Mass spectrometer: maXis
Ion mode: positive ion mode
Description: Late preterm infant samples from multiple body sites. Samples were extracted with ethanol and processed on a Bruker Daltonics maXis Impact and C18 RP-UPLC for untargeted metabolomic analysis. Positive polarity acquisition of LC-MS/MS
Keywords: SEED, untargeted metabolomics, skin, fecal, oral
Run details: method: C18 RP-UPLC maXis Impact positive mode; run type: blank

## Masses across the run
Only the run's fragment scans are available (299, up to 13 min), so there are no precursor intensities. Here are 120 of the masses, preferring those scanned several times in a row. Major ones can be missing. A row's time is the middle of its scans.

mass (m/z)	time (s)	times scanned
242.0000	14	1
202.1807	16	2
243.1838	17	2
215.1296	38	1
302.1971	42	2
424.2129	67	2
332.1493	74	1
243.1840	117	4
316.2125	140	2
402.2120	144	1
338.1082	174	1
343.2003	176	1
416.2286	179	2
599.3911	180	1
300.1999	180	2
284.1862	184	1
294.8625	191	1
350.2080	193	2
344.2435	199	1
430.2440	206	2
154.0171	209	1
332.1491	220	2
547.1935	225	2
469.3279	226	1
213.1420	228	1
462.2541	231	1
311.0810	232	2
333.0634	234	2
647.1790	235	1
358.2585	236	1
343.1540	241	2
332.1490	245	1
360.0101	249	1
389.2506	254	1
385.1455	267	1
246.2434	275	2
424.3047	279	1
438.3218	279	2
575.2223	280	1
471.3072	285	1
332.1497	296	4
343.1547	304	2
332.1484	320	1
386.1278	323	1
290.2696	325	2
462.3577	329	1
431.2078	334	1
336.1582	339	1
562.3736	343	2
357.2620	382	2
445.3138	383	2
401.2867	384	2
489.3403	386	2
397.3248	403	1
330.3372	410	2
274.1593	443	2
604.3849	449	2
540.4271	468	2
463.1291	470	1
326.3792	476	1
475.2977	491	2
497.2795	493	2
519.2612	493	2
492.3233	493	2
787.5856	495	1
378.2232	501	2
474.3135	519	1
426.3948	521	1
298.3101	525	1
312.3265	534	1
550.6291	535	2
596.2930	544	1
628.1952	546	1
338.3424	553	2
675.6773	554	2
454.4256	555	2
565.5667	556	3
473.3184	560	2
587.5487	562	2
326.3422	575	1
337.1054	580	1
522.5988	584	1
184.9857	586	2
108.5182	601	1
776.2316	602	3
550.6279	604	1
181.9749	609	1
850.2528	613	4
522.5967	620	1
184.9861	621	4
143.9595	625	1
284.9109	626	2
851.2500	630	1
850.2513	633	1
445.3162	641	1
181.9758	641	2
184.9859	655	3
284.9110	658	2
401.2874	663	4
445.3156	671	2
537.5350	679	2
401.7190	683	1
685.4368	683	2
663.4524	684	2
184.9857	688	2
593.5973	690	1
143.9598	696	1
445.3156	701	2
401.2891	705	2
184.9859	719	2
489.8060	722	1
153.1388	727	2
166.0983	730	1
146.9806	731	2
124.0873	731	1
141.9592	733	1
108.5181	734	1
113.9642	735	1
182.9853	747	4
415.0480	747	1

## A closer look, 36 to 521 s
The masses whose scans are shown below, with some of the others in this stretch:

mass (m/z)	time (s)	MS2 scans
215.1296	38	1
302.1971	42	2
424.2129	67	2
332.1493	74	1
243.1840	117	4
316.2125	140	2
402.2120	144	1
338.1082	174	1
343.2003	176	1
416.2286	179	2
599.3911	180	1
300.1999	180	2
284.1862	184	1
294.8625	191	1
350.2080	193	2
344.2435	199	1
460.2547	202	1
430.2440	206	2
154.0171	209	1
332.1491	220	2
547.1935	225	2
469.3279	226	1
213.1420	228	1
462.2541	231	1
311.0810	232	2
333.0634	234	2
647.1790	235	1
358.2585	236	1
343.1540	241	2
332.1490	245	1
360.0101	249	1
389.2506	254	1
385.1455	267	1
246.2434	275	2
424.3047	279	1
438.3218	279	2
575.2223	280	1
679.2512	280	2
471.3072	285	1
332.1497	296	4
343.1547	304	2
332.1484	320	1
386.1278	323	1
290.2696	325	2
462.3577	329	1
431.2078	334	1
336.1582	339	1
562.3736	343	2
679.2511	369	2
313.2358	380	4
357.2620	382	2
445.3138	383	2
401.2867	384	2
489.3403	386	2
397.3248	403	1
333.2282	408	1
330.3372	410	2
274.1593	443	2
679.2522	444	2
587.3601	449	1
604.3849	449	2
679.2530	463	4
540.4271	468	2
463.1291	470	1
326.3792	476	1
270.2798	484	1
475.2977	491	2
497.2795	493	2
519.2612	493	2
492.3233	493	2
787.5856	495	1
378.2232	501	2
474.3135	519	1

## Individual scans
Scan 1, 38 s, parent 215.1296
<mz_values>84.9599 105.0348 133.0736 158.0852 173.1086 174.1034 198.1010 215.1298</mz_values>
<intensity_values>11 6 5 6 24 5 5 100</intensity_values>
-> Likely formula C12H14N4 ([M+H]+, ion C12H15N4+). Estimated probability 0.72.
Assigned peaks:
215.1298: precursor
198.1010: C12H12N3+ (loss of NH3)
174.1034: C10H12N3+ (loss of C2H3N)
173.1086: C11H13N2+ (loss of CH2N2)

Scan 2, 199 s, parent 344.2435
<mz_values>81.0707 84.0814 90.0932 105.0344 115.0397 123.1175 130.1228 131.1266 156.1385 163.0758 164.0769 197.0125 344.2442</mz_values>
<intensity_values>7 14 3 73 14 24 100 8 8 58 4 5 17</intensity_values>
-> Tentative formulas, best first: C18H34NO5+, score 0.70. If right, neutral C18H33NO5, [M+H]+. Under C18H34NO5+: assigned ions: 163.0758 C10H11O2+, 156.1385 C9H18NO+, 130.1228 C7H16NO+, 123.1175 C9H15+, 115.0397 C5H7O3+, 105.0344 C7H5O+, 84.0814 C5H10N+, 81.0707 C6H9+.

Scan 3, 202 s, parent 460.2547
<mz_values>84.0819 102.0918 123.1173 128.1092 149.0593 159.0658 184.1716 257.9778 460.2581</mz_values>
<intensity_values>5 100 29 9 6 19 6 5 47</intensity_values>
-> By mass alone: 84.0819 C5H10N+. Tentative formulas, best first: C22H38NO9+, score 0.30.

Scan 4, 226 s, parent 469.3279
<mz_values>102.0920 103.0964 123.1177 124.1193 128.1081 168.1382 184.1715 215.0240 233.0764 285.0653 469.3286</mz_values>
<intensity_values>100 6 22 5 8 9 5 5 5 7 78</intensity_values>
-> Best ion formula, uncertain: C25H45N2O6+. Estimated probability 0.52.
Assigned peaks:
469.3286: precursor
233.0764: C8H13N2O6+
184.1715: C11H22NO+
168.1382: C10H18NO+
128.1081: C7H14NO+
123.1177: C9H15+
102.0920: C5H12NO+

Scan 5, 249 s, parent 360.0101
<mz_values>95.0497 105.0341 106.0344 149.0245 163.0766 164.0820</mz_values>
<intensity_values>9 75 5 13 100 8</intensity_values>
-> Unknown.

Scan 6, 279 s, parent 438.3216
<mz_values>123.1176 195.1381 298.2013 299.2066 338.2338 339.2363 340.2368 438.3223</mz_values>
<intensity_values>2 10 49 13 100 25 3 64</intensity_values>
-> Tentative formulas, best first: C25H44NO5+, score 0.81. Under C25H44NO5+: fragments: 338.2338 C19H32NO4+, 298.2013 C16H28NO4+, 195.1381 C12H19O2+.

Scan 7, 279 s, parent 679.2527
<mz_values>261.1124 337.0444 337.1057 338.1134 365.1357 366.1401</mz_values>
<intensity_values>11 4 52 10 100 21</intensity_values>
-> Tentative formulas, best first: C33H43O15+, score 0.09.

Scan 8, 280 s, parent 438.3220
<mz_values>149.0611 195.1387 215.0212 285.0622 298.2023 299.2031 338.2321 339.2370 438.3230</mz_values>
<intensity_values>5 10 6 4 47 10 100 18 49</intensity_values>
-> Tentative formulas, best first: C25H44NO5+, score 0.69. Under C25H44NO5+: assigned product ions: 338.2321 C19H32NO4+, 298.2023 C16H28NO4+, 195.1387 C12H19O2+, 149.0611 C9H9O2+.

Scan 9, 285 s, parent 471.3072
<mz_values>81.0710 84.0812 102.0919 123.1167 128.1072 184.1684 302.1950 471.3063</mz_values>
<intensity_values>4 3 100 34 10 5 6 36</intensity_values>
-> Likely formula C24H42N2O7 ([M+H]+, ion C24H43N2O7+). Estimated probability 0.80.
Assigned peaks:
471.3063: precursor
302.1950: C15H28NO5+
184.1684: C11H22NO+
128.1072: C7H14NO+
123.1167: C9H15+
102.0919: C5H12NO+
81.0710: C6H9+

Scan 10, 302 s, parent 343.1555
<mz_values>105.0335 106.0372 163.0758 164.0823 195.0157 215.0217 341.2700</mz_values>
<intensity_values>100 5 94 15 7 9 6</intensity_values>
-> Tentatively Di(propylene glycol) dibenzoate, CC(COCC(C)OC(=O)c1ccccc1)OC(=O)c1ccccc1 (C20H22O5, [M+H]+). Estimated probability 0.60. Likely class: Benzene and substituted derivatives.
Assigned peaks:
163.0758: C10H11O2+
105.0335: C7H5O+
Ranked candidates for C20H22O5 [M+H]+:
Di(propylene glycol) dibenzoate, CC(COCC(C)OC(=O)c1ccccc1)OC(=O)c1ccccc1: 0.60
2-(2-benzoyloxypropoxy)propyl benzoate, CC(COC(=O)c1ccccc1)OCC(C)OC(=O)c1ccccc1: 0.11
3-(3-benzoyloxypropoxy)propyl benzoate, O=C(OCCCOCCCOC(=O)c1ccccc1)c1ccccc1: 0.10
2-(1-benzoyloxypropan-2-yloxy)propyl benzoate, CC(COC(=O)c1ccccc1)OC(C)COC(=O)c1ccccc1: 0.09
none of these: 0.10

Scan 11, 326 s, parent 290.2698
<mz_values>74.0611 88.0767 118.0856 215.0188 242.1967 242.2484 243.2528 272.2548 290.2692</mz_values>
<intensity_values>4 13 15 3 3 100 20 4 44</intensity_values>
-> Likely formula C16H35NO3 ([M+H]+, ion C16H36NO3+). Estimated probability 0.81. Likely class: Organonitrogen compounds.
Assigned peaks:
290.2692: precursor
242.2484: C15H32NO+ (loss of CH4O2)
118.0856: C5H12NO2+
88.0767: C4H10NO+
Ranked candidates for C16H35NO3 [M+H]+:
N,N-bis(2-hydroxyethyl)dodecan-1-amine oxide, CCCCCCCCCCCC[N+]([O-])(CCO)CCO: 0.46
none of these: 0.54

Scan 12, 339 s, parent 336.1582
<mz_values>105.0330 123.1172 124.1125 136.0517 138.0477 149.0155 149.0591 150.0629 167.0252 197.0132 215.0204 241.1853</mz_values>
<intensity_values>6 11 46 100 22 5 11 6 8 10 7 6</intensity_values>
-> Best ion formula, uncertain: C15H27ClNO5+. Estimated probability 0.50.
Assigned peaks:
167.0252: C9H8ClO+
149.0591: C9H9O2+
149.0155: C9H6Cl+
136.0517: C5H11ClNO+
124.1125: C8H14N+
123.1172: C9H15+
105.0330: C7H5O+
Ranked candidates for C15H26ClNO5 [M+H]+:
CC1(C)CC(OC(=O)CCC(=O)O)CC(C)(C)N1OCCCl (in silico): 0.15
none of these: 0.85

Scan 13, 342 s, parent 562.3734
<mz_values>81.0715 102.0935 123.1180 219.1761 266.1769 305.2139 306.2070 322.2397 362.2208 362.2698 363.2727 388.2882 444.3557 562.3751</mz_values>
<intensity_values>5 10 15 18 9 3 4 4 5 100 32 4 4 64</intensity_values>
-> Best ion formula, uncertain: C32H52NO7+. Estimated probability 0.61.
Assigned peaks:
562.3751: precursor
362.2698: C22H36NO3+
362.2208: C17H32NO7+
322.2397: C19H32NO3+
306.2070: C18H28NO3+
266.1769: C15H24NO3+
219.1761: C15H23O+
123.1180: C9H15+
81.0715: C6H9+
Ranked candidates for C32H51NO7 [M+H]+:
CC(C)(C)c1cc(CCC(=O)OCCN2C(C)(C)CC(OC(=O)CCC(=O)O)CC2(C)C)cc(C(C)(C)C)c1O (in silico): 0.19
none of these: 0.81

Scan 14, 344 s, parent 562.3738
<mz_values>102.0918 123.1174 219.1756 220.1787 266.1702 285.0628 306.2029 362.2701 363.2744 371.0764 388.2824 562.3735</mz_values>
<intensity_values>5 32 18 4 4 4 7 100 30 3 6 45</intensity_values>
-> Best ion formula, uncertain: C32H52NO7+. Estimated probability 0.61.
Assigned peaks:
562.3735: precursor
362.2701: C22H36NO3+
219.1756: C15H23O+
123.1174: C9H15+
102.0918: C5H12NO+
Ranked candidates for C32H51NO7 [M+H]+:
CC(C)(C)c1cc(CCC(=O)OCCN2C(C)(C)CC(OC(=O)CCC(=O)O)CC2(C)C)cc(C(C)(C)C)c1O (in silico): 0.19
none of these: 0.81

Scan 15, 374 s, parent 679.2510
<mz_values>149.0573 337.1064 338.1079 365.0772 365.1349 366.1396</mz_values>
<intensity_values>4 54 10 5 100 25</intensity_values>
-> Likely formula C19H20O5 ([2M+Na]+, ion C38H40NaO10+). Estimated probability 0.84. Likely class: Benzene and substituted derivatives. Another ion of the same compound would help confirm this.
Assigned peaks:
149.0573: C7H10NaO2+

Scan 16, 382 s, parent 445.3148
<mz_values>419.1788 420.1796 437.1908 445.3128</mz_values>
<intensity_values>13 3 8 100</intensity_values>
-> Best ion formula, uncertain: C22H46NaO7+. Another ion of the same compound would help confirm this.

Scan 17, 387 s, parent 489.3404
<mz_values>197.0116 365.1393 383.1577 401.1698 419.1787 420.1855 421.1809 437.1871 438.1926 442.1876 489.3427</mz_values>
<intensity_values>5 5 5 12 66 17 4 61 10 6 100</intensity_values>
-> Best ion formula, uncertain: C24H50NaO8+. Another ion of the same compound would help confirm this. Much of the strong signal is not assigned to this ion.

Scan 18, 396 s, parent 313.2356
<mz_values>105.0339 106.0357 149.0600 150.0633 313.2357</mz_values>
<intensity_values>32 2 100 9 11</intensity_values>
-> Best ion formula, uncertain: C18H33O4+. Another ion of the same compound would help confirm this. Estimated probability 0.69.
Assigned peaks:
313.2357: precursor
149.0600: C9H9O2+
105.0339: C7H5O+

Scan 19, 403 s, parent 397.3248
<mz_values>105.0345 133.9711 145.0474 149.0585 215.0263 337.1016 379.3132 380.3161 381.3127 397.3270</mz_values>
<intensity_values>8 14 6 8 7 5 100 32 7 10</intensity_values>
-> Neutral losses: H2O to 379.3132. Tentative formulas, best first: C26H41N2O+, score 0.27.

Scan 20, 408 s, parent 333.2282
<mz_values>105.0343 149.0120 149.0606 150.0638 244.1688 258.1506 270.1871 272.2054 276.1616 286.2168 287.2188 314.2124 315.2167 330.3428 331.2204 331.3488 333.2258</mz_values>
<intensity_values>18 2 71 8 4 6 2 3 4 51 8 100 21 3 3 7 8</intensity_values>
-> Tentative formulas, best first: C17H33O6+, score 0.75; C18H29N4O2+, score 0.24. If right, neutral C17H32O6, [M+H]+. Under C17H33O6+: assigned product ions: 149.0606 C9H9O2+, 105.0343 C7H5O+.

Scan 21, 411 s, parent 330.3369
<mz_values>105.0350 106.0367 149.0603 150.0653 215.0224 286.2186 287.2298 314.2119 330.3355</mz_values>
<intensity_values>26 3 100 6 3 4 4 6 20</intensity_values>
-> Ion formula C20H44NO2+; adduct and structure open.

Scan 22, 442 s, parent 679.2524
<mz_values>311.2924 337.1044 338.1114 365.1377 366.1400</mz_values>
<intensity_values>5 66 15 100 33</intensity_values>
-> Tentative formulas, best first: C40H39O10+, score 0.14.

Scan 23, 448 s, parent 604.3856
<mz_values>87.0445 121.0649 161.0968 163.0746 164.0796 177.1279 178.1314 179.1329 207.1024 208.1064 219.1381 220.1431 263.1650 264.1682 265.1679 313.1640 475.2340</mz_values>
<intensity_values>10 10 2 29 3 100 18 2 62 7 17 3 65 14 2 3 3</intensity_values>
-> [M+NH4]+ of C34H50O8, probably Cc1cc(CCC(=O)OCCOCCOCCOC(=O)CCc2cc(C)c(O)c(C(C)(C)C)c2)cc(C(C)(C)C)c1O. Estimated probability 0.85. Likely class: Benzene and substituted derivatives.
Assigned peaks:
263.1650: C16H23O3+ (*CCOC(=O)CCc1cc(C)c(O)c(C(C)(C)C)c1)
219.1381: C14H19O2+ (*C(=O)CCc1cc(C)c(O)c(C(C)(C)C)c1)
207.1024: C12H15O3+
177.1279: C12H17O+ (*Cc1cc(C)c(O)c(C(C)(C)C)c1)
163.0746: C10H11O2+
121.0649: C8H9O+
87.0445: C4H7O2+
Ranked candidates for C34H50O8 [M+NH4]+:
Cc1cc(CCC(=O)OCCOCCOCCOC(=O)CCc2cc(C)c(O)c(C(C)(C)C)c2)cc(C(C)(C)C)c1O: 0.85
none of these: 0.15

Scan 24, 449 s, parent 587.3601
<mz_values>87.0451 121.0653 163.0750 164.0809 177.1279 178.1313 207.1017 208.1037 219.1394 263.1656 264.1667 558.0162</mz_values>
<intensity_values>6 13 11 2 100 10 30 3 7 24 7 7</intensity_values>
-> Comes out with scan 23, and together they fit one molecule, C34H50O8, as [M+NH4]+ there and [M+H]+ here. Level 2: C34H50O8 | [M+H]+ | CC(C)(C)c1cc(CCC(=O)OCCOCCOCCOC(=O)CCc2cc(C)c(O)c(C(C)(C)C)c2)cc(C)c1O.
Assigned peaks:
263.1656: C16H23O3+ (*CCOC(=O)CCc1cc(C)c(O)c(C(C)(C)C)c1)
219.1394: C14H19O2+ (*C(=O)CCc1cc(C)c(O)c(C(C)(C)C)c1)
207.1017: C12H15O3+
177.1279: C12H17O+ (*Cc1cc(C)c(O)c(C(C)(C)C)c1)
163.0750: C10H11O2+
121.0653: C8H9O+
87.0451: C4H7O2+

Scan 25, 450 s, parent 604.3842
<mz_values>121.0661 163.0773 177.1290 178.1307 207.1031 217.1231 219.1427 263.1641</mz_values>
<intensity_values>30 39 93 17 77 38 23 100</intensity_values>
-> [M+NH4]+ of C34H50O8, probably Cc1cc(CCC(=O)OCCOCCOCCOC(=O)CCc2cc(C)c(O)c(C(C)(C)C)c2)cc(C(C)(C)C)c1O. Estimated probability 0.82. Likely class: Benzene and substituted derivatives.
Assigned peaks:
263.1641: C16H23O3+ (*CCOC(=O)CCc1cc(C)c(O)c(C(C)(C)C)c1)
217.1231: C14H17O2+
207.1031: C12H15O3+
177.1290: C12H17O+ (*Cc1cc(C)c(O)c(C(C)(C)C)c1)
163.0773: C10H11O2+
121.0661: C8H9O+
Ranked candidates for C34H50O8 [M+NH4]+:
Cc1cc(CCC(=O)OCCOCCOCCOC(=O)CCc2cc(C)c(O)c(C(C)(C)C)c2)cc(C(C)(C)C)c1O: 0.82
none of these: 0.18

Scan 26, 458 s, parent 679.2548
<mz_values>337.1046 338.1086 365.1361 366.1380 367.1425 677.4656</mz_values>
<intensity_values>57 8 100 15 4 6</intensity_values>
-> Tentative formulas, best first: C40H39O10+, score 0.13.

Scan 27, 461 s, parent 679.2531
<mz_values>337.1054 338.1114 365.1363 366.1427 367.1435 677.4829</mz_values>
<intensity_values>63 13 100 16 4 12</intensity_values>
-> Tentative formulas, best first: C40H39O10+, score 0.12.

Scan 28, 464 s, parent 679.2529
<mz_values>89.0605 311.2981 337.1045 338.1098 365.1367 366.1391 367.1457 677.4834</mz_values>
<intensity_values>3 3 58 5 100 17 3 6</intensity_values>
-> Tentative formulas, best first: C40H39O10+, score 0.12.

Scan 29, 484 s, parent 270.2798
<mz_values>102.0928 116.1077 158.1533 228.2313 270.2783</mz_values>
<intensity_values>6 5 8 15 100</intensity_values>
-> Likely formula C17H35NO ([M+H]+, ion C17H36NO+). Estimated probability 0.91. Likely class: Fatty Acyls.
Assigned peaks:
270.2783: precursor
228.2313: C14H30NO+ (loss of C3H6)
158.1533: C9H20NO+
116.1077: C6H14NO+
102.0928: C5H12NO+
Ranked candidates for C17H35NO [M+H]+:
N-octylnonanamide, CCCCCCCCNC(=O)CCCCCCCC: 0.27
N-propyltetradecanamide, CCCCCCCCCCCCCC(=O)NCCC: 0.11
N-dodecylpentanamide, CCCCCCCCCCCCNC(=O)CCCC: 0.05
7-methyl-N-octyloctanamide, CCCCCCCCNC(=O)CCCCCC(C)C: 0.04
none of these: 0.53

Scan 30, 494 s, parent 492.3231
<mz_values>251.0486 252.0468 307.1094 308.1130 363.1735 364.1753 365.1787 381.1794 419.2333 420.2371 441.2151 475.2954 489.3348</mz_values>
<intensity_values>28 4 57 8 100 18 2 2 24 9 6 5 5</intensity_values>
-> Tentatively bis(2,4-ditert-butylphenyl) hydrogen phosphate, CC(C)(C)c1ccc(OP(=O)(O)Oc2ccc(C(C)(C)C)cc2C(C)(C)C)c(C(C)(C)C)c1 (C28H43O4P, [M+NH4]+). Estimated probability 0.64. Likely class: Organic phosphoric acids and derivatives.
Assigned peaks:
475.2954: C28H44O4P+ (loss of NH3)
419.2333: C24H36O4P+ (loss of C4H11N)
363.1735: C20H28O4P+
307.1094: C16H20O4P+
Ranked candidates for C28H43O4P [M+NH4]+:
bis(2,4-ditert-butylphenyl) hydrogen phosphate, CC(C)(C)c1ccc(OP(=O)(O)Oc2ccc(C(C)(C)C)cc2C(C)(C)C)c(C(C)(C)C)c1: 0.64
bis(2,6-ditert-butylphenyl) hydrogen phosphate, CC(C)(C)c1cccc(C(C)(C)C)c1OP(=O)(O)Oc1c(C(C)(C)C)cccc1C(C)(C)C: 0.04
bis(3,5-ditert-butylphenyl) hydrogen phosphate, CC(C)(C)c1cc(OP(=O)(O)Oc2cc(C(C)(C)C)cc(C(C)(C)C)c2)cc(C(C)(C)C)c1: 0.03
none of these: 0.29

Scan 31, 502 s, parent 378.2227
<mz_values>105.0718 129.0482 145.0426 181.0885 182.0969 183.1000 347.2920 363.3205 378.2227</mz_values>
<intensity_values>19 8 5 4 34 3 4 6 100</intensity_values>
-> Tentatively 4-(1-phenylethyl)-N-[4-(1-phenylethyl)phenyl]aniline, CC(c1ccccc1)c1ccc(Nc2ccc(C(C)c3ccccc3)cc2)cc1 (C28H27N, [M+H]+). Estimated probability 0.64.
Assigned peaks:
378.2227: precursor
182.0969: C13H12N+
105.0718: C8H9+
Ranked candidates for C28H27N [M+H]+:
4-(1-phenylethyl)-N-[4-(1-phenylethyl)phenyl]aniline, CC(c1ccccc1)c1ccc(Nc2ccc(C(C)c3ccccc3)cc2)cc1: 0.64
none of these: 0.36

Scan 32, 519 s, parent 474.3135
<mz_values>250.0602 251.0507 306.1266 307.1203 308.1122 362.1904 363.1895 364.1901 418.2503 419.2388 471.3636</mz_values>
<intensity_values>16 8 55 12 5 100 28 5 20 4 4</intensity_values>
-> Best ion formula, uncertain: C28H45NO3P+. Estimated probability 0.72. Likely class: Benzene and substituted derivatives.
Assigned peaks:
418.2503: C24H37NO3P+ (loss of C4H8)
362.1904: C20H29NO3P+
306.1266: C16H21NO3P+
250.0602: C12H13NO3P+
Ranked candidates for C28H44NO3P [M+H]+:
CC(C)(C)c1ccc(OP(N)(=O)Oc2ccc(C(C)(C)C)cc2C(C)(C)C)c(C(C)(C)C)c1 (in silico): 0.18
none of these: 0.82

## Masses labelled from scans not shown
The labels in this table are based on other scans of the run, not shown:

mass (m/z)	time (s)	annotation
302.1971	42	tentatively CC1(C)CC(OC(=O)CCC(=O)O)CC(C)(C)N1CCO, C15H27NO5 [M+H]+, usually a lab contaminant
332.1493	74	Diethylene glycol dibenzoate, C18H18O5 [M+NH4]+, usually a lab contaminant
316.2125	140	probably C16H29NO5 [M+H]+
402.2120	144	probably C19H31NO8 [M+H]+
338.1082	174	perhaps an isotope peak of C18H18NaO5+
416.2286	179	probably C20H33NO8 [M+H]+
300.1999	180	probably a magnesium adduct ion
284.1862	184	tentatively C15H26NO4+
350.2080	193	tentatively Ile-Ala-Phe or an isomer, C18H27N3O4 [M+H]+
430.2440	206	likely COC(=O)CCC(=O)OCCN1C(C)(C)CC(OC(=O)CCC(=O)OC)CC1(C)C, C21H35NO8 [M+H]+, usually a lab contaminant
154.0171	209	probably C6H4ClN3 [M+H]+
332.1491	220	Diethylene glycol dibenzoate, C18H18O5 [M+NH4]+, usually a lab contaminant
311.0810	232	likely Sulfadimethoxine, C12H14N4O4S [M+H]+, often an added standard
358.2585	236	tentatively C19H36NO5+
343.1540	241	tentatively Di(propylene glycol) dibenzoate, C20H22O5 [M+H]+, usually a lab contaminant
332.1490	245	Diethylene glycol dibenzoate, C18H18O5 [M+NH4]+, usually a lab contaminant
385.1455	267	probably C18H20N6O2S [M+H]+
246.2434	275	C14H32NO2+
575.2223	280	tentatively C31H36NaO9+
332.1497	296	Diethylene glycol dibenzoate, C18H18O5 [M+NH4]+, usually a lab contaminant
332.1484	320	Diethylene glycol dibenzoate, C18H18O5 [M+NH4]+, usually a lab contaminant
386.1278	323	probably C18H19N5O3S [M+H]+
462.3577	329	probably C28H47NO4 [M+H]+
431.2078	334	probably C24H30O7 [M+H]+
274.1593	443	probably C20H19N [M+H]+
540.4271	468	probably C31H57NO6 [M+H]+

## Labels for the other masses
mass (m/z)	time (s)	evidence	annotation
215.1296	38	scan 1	probably C12H14N4 [M+H]+
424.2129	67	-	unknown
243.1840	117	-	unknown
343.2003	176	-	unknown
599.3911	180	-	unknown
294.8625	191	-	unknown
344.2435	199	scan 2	unknown
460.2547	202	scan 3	unknown
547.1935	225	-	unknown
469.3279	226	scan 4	tentatively C25H45N2O6+
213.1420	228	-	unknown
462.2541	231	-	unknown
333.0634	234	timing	probably [M+Na]+ of the molecule that gives 311.0810 (likely Sulfadimethoxine), often an added standard
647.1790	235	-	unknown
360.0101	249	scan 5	unknown
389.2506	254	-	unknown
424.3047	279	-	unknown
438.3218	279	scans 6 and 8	unknown
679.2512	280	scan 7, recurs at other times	unknown (perhaps background, or a peak's tail)
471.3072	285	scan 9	probably C24H42N2O7 [M+H]+
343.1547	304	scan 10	tentatively Di(propylene glycol) dibenzoate, C20H22O5 [M+H]+, usually a lab contaminant
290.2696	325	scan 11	probably C16H35NO3 [M+H]+
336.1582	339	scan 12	tentatively C15H27ClNO5+
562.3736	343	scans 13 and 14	tentatively C32H52NO7+
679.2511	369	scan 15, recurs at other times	probably C19H20O5 [2M+Na]+ (perhaps background, or a peak's tail)
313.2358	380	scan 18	tentatively C18H33O4+
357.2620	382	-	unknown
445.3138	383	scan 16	tentatively C22H46NaO7+
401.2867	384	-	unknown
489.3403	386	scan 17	tentatively C24H50NaO8+ (the spectrum may be mixed)
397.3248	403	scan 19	unknown
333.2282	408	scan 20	unknown
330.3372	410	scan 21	probably C20H44NO2+
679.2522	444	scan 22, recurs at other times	unknown (perhaps background, or a peak's tail)
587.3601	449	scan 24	putatively Cc1cc(CCC(=O)OCCOCCOCCOC(=O)CCc2cc(C)c(O)c(C(C)(C)C)c2)cc(C(C)(C)C)c1O, C34H50O8 [M+H]+, usually a lab contaminant
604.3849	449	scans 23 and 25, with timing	probably [M+NH4]+ of the molecule that gives 587.3601 (C34H50O8), usually a lab contaminant
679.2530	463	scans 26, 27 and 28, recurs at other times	unknown (perhaps background, or a peak's tail)
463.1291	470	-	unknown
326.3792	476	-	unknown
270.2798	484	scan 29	probably C17H35NO [M+H]+
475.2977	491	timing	probably [M+H]+ of the molecule that gives 492.3233 (C28H43O4P), usually a lab contaminant
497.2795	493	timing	probably [M+Na]+ of the molecule that gives 492.3233 (C28H43O4P), usually a lab contaminant
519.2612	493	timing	probably [M+2Na-H]+ of the molecule that gives 492.3233 (C28H43O4P), usually a lab contaminant
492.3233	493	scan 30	tentatively bis(2,4-ditert-butylphenyl) hydrogen phosphate, C28H43O4P [M+NH4]+, usually a lab contaminant
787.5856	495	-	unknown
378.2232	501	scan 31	tentatively 4-(1-phenylethyl)-N-[4-(1-phenylethyl)phenyl]aniline, C28H27N [M+H]+, usually a lab contaminant
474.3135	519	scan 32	tentatively C28H45NO3P+

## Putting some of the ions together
- At 232 s, 2 masses probably come from one molecule, likely Sulfadimethoxine (C12H14N4O4S), often an added standard: 311.0810 [M+H]+ and 333.0634 [M+Na]+.
- At 449 s, 2 masses probably come from one molecule, putatively Cc1cc(CCC(=O)OCCOCCOCCOC(=O)CCc2cc(C)c(O)c(C(C)(C)C)c2)cc(C(C)(C)C)c1O (C34H50O8), usually a lab contaminant: 587.3601 [M+H]+ and 604.3849 [M+NH4]+.
- At 493 s, 4 masses probably come from one molecule, tentatively bis(2,4-ditert-butylphenyl) hydrogen phosphate (C28H43O4P), usually a lab contaminant: 492.3233 [M+NH4]+, 475.2977 [M+H]+, 497.2795 [M+Na]+ and 519.2612 [M+2Na-H]+.